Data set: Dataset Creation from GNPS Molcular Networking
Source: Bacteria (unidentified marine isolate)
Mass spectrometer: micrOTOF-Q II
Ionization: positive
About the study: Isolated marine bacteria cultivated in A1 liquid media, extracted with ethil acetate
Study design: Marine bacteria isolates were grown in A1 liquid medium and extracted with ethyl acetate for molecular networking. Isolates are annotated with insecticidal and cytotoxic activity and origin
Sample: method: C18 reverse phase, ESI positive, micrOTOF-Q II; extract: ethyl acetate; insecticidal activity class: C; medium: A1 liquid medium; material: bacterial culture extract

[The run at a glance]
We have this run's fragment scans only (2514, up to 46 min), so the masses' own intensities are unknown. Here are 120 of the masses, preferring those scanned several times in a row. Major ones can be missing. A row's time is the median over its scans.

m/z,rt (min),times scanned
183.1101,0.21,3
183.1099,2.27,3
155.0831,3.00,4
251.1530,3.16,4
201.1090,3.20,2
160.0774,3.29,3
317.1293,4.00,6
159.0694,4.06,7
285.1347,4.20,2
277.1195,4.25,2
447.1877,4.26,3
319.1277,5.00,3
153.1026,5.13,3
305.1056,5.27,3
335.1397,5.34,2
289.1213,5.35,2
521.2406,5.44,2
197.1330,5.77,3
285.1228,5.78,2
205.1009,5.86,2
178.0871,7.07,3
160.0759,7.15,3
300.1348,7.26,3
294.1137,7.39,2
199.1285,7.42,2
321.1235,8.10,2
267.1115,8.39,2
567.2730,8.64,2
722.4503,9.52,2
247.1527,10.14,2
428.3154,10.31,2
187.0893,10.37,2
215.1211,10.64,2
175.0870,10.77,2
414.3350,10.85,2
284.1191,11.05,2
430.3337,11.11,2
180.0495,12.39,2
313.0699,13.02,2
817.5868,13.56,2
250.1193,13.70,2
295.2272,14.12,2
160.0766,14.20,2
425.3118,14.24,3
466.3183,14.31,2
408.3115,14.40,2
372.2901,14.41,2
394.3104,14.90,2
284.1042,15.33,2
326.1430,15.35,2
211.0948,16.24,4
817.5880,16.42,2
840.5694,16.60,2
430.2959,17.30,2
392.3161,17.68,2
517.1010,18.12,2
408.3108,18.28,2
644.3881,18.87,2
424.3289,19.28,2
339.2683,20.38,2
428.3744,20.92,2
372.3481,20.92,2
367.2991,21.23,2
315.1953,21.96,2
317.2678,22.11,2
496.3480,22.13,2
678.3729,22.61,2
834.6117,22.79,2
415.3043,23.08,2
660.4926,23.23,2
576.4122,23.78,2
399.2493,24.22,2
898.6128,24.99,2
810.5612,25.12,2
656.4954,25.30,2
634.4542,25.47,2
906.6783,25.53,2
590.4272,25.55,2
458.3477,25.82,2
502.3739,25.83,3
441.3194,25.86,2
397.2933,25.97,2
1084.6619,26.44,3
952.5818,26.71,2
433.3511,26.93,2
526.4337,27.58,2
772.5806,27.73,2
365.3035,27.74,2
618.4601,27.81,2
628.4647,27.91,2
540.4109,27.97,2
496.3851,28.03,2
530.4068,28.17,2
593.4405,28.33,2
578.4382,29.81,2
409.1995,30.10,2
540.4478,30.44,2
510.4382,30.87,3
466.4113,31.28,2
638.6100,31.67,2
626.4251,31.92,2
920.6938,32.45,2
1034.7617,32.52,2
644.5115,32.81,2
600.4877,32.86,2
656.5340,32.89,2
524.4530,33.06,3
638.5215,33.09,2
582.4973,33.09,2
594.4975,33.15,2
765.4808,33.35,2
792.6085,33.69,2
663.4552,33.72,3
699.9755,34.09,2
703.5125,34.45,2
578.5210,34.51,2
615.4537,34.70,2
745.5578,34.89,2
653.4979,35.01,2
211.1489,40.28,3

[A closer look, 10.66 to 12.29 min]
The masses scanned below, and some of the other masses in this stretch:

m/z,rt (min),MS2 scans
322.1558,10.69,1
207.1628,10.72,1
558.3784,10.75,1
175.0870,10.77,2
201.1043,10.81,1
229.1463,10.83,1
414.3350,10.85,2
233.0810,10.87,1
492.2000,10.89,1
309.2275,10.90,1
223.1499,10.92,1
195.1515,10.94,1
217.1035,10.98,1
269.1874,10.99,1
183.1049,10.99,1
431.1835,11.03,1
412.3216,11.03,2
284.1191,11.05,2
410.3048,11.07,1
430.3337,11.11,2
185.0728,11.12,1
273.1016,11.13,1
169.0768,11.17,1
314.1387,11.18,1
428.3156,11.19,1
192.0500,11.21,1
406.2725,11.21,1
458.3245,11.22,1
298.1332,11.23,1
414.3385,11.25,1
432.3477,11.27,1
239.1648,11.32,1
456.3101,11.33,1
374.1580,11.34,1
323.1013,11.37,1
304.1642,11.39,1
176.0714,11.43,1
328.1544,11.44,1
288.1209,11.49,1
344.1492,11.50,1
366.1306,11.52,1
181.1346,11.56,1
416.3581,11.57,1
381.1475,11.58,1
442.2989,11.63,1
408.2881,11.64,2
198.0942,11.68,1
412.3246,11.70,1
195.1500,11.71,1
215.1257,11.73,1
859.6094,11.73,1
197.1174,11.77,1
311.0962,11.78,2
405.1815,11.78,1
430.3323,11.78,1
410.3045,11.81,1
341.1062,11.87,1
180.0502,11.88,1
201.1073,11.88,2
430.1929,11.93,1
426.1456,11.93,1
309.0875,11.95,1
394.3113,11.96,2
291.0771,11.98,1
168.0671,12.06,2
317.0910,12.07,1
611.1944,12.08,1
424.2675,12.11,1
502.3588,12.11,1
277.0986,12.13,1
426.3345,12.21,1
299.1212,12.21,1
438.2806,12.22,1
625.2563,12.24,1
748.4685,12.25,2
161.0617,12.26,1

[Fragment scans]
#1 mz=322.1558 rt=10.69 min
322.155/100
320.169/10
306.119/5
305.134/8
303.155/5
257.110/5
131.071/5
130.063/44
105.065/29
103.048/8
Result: C19H20N3O2+; most likely C19H19N3O2 as [M+H]+. No structure assigned. Confidence 0.80.
Assigned peaks: m/z 322.155 C19H20N3O2+ (precursor) | m/z 130.063 C9H8N+ (C10H12N2O2 lost) | m/z 105.065 C3H9N2O2+

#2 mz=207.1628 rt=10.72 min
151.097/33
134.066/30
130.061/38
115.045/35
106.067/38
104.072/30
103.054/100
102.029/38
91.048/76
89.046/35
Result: Unassigned.

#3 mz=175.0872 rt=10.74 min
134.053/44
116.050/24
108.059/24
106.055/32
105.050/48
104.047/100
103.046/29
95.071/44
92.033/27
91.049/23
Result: Low-mass fragments fit 116.050 C8H6N+.

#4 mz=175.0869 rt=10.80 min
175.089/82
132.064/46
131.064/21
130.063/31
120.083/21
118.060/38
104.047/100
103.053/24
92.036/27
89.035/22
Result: Neutral losses: CH3NO to 130.063.

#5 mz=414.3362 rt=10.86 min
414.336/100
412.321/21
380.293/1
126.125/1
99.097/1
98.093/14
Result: Composition C27H44NO2+; not identified further.

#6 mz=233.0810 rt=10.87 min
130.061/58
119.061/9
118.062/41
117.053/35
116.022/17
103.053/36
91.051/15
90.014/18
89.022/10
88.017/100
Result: Ion formula probably C12H10N4Na+.

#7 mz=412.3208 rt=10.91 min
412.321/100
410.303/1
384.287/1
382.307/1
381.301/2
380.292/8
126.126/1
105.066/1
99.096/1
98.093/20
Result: Composition C27H42NO2+; not identified further.

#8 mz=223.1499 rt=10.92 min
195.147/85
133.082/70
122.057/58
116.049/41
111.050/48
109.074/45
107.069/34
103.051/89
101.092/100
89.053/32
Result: No confident match or formula.

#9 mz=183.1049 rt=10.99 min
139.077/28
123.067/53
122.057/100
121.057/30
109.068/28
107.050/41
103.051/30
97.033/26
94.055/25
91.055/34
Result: Unknown.

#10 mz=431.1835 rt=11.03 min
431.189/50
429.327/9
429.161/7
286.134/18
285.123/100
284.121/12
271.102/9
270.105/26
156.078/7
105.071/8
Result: Neutral losses: C6H10O4 to 285.123. Candidate ion formulas, none certain: C22H27N2O7+ 0.35.

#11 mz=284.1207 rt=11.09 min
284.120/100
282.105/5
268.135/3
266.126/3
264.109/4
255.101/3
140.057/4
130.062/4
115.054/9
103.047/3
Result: Low-mass fragments fit 115.054 C9H7+.

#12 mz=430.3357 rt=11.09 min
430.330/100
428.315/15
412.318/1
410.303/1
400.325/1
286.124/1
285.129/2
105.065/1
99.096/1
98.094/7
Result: Ion formula probably C27H44NO3+.

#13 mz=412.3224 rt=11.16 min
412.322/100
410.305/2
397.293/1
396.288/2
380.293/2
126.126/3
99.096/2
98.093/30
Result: Composition C27H42NO2+; not identified further.

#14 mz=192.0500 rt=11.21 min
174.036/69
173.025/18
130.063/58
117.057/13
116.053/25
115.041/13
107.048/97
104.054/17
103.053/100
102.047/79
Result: Candidate ion formulas, none certain: C10H10NOS+ 0.78. If right, neutral C10H9NOS, [M+H]+. Assuming C10H10NOS+: assigned ions: 174.036 C10H8NS+, 107.048 C7H7O+, 103.053 C8H7+.

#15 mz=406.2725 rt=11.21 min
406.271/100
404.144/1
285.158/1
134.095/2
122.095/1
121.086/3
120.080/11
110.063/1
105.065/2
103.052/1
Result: Ion formula probably C22H36N3O4+. Confidence 0.58.
Assigned peaks: m/z 406.271 C22H36N3O4+ (precursor) | m/z 134.095 C9H12N+ | m/z 122.095 C8H12N+ | m/z 121.086 C5H13O3+ | m/z 120.080 C8H10N+ | m/z 105.065 C3H9N2O2+

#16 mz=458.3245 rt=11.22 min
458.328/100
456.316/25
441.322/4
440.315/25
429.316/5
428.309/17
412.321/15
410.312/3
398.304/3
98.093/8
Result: Neutral losses: CH2O to 428.309. Candidate ion formulas, none certain: C26H45NNaO4+ 0.79. If right, neutral C26H45NO4, [M+Na]+. Assuming C26H45NNaO4+: fragments: 440.315 C26H43NNaO3+, 428.309 C25H43NNaO3+.

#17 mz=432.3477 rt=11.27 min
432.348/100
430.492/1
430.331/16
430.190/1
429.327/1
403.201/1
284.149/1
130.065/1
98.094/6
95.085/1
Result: Ion formula probably C27H46NO3+. This ion alone may not settle the call.

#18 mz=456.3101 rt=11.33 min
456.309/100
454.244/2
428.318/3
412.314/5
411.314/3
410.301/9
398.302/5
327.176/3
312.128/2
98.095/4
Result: Neutral losses: CO2 to 412.314, CH2O2 to 410.301. Low-mass fragments fit 98.095 C6H12N+. Candidate ion formulas, none certain: C23H42N3O6+ 0.29.

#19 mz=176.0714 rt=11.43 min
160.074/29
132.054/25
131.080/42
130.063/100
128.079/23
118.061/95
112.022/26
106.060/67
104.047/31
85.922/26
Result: C10H10NO2+; most likely C10H9NO2 as [M+H]+. No structure assigned. Some main peaks are unassigned, so the spectrum may be mixed.

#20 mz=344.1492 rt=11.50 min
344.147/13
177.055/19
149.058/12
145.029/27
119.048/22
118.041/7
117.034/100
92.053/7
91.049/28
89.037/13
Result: Composition C19H22NO5+; not identified further. Confidence 1.00. Likely class: Cinnamic acids and derivatives.
Assigned peaks: m/z 344.147 C19H22NO5+ (precursor) | m/z 177.055 C10H9O3+ (C9H13NO2 lost) | m/z 149.058 C9H9O2+ (C10H13NO3 lost) | m/z 119.048 C8H7O+ | m/z 117.034 C8H5O+ | m/z 89.037 C7H5+

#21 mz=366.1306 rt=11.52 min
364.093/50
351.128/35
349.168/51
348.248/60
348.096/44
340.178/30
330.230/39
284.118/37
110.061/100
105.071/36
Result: Composition C19H21NNaO5+; not identified further. This ion alone may not settle the call. Some main peaks are unassigned, so the spectrum may be mixed.

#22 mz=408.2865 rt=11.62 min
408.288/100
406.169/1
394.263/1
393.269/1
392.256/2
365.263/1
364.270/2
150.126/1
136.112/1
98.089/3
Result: Low-mass fragments fit 136.112 C9H14N+.

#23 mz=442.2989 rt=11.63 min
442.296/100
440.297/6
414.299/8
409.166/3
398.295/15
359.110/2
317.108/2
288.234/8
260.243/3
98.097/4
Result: Neutral losses: CO to 414.299. Low-mass fragments fit 98.097 C6H12N+.

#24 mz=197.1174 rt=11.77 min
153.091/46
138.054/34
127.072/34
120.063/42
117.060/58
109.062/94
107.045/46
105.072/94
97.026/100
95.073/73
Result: No confident match or formula.

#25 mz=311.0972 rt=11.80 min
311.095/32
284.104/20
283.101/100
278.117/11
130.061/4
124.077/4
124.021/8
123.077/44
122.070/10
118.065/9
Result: Neutral losses: CO to 283.101. Low-mass fragments fit 118.065 C8H8N+.

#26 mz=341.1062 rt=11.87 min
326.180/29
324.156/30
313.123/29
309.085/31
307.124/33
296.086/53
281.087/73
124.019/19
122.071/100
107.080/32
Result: Low-mass fragments fit 107.080 C3H11N2O2+.

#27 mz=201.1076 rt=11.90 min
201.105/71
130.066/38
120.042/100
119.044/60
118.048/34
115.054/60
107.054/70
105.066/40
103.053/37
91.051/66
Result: No confident match or formula.

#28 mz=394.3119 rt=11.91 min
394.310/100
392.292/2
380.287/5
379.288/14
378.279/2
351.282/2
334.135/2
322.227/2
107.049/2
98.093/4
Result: Ion formula probably C27H40NO+. A better scan would help confirm this. Confidence 0.82.
Chance of each structure for C27H39NO [M+H]+: CC1CCC2C(C)C3C(CC4C5CCC6=CC(=O)C=CC6(C)C5CCC43C)N2C1 (in silico) (11%) | other (89%)
Assigned peaks: m/z 394.310 C27H40NO+ (precursor) | m/z 378.279 C26H36NO+ (CH4 lost) | m/z 107.049 C7H7O+

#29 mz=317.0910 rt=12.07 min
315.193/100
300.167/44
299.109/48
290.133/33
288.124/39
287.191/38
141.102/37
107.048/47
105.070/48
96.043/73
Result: Low-mass fragments fit 105.070 C8H9+.

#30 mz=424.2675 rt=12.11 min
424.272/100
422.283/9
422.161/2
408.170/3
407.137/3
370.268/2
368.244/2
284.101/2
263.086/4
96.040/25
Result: No confident match or formula.

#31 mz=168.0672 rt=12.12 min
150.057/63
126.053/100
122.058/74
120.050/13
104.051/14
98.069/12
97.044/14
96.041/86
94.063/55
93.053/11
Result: Ion formula probably C8H10NO3+.

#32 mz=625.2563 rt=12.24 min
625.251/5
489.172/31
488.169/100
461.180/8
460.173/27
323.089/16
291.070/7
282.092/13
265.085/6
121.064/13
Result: C36H37N2O8+; most likely C36H36N2O8 as [M+H]+. No structure assigned. Confidence 1.00.
Chance of each structure for C36H36N2O8 [M+H]+: Cannabisin D, COc1cc(C2c3cc(O)c(OC)cc3C=C(C(=O)NCCc3ccc(O)cc3)C2C(=O)NCCc2ccc(O)cc2)ccc1O (11%) | COc1cc(C2c3cc(O)c(OC)cc3C(=CC(=O)NCCc3ccc(O)cc3)C2C(=O)NCCc2ccc(O)cc2)ccc1O (5%) | Grossamide or its isomer, COc1cc(C2Oc3c(OC)cc(C=CC(=O)NCCc4ccc(O)cc4)cc3C2C(=O)NCCc2ccc(O)cc2)ccc1O (3%) | COc1cc(C=C(C(=O)NCCc2ccc(O)cc2)C(=Cc2ccc(O)c(OC)c2)C(=O)NCCc2ccc(O)cc2)ccc1O (3%) | other (78%)
Assigned peaks: m/z 625.251 C36H37N2O8+ (precursor) | m/z 488.169 C28H26NO7+ (C8H11NO lost) | m/z 460.173 C27H26NO6+ (C9H11NO2 lost) | m/z 323.089 C19H15O5+ | m/z 282.092 C20H12NO+ | m/z 265.085 C17H13O3+ | m/z 121.064 C8H9O+

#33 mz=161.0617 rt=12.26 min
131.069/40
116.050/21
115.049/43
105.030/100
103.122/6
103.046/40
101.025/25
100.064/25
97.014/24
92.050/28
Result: Unassigned.

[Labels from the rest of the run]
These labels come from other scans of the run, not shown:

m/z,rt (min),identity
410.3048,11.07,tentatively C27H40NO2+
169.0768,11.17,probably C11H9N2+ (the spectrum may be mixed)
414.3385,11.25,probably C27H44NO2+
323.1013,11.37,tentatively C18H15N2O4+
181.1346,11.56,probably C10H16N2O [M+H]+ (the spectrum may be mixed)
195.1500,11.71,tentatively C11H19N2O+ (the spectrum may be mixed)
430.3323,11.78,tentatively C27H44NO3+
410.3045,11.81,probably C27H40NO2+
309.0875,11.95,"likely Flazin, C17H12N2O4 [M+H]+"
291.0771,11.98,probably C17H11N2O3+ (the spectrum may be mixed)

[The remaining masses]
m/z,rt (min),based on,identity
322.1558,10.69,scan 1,probably C19H19N3O2 [M+H]+
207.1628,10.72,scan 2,not assigned
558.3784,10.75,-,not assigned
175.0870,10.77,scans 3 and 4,not assigned
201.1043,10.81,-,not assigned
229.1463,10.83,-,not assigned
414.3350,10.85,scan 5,probably C27H44NO2+
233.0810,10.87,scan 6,tentatively C12H10N4Na+
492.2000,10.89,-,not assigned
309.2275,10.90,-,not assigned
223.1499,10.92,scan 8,not assigned
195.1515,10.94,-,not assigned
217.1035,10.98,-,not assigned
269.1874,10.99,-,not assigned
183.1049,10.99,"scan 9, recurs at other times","not assigned (perhaps background, or a peak's tail)"
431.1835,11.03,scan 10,not assigned
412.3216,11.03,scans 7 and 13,probably C27H42NO2+
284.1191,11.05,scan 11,not assigned
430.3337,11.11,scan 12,tentatively C27H44NO3+
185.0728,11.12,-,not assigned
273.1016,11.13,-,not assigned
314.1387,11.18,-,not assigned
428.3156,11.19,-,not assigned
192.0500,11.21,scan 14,not assigned
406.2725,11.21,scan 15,tentatively C22H36N3O4+
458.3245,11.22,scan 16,not assigned
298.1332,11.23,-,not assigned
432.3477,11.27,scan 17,tentatively C27H46NO3+
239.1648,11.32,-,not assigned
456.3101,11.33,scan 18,not assigned
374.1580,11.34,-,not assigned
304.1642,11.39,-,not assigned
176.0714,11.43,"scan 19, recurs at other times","probably C10H9NO2 [M+H]+ (the spectrum may be mixed) (perhaps background, or a peak's tail)"
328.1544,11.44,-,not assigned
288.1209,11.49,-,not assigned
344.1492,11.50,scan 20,C19H22NO5+
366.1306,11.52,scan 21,probably C19H21NNaO5+ (the spectrum may be mixed)
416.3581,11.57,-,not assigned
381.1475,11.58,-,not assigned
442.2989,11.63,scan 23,not assigned
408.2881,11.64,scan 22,not assigned
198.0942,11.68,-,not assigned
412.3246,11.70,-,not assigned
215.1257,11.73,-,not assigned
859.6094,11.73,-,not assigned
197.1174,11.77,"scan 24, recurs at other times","not assigned (perhaps background, or a peak's tail)"
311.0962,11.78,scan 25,not assigned
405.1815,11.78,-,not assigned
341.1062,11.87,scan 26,not assigned
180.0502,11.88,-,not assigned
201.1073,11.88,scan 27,not assigned
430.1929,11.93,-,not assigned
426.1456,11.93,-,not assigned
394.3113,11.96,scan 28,tentatively C27H40NO+
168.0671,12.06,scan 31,tentatively C8H10NO3+
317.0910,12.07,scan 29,not assigned
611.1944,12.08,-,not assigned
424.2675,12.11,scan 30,not assigned
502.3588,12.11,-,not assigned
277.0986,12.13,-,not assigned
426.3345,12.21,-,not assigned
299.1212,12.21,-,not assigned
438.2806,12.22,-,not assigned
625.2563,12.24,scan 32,probably C36H36N2O8 [M+H]+
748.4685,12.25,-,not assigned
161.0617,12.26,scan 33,not assigned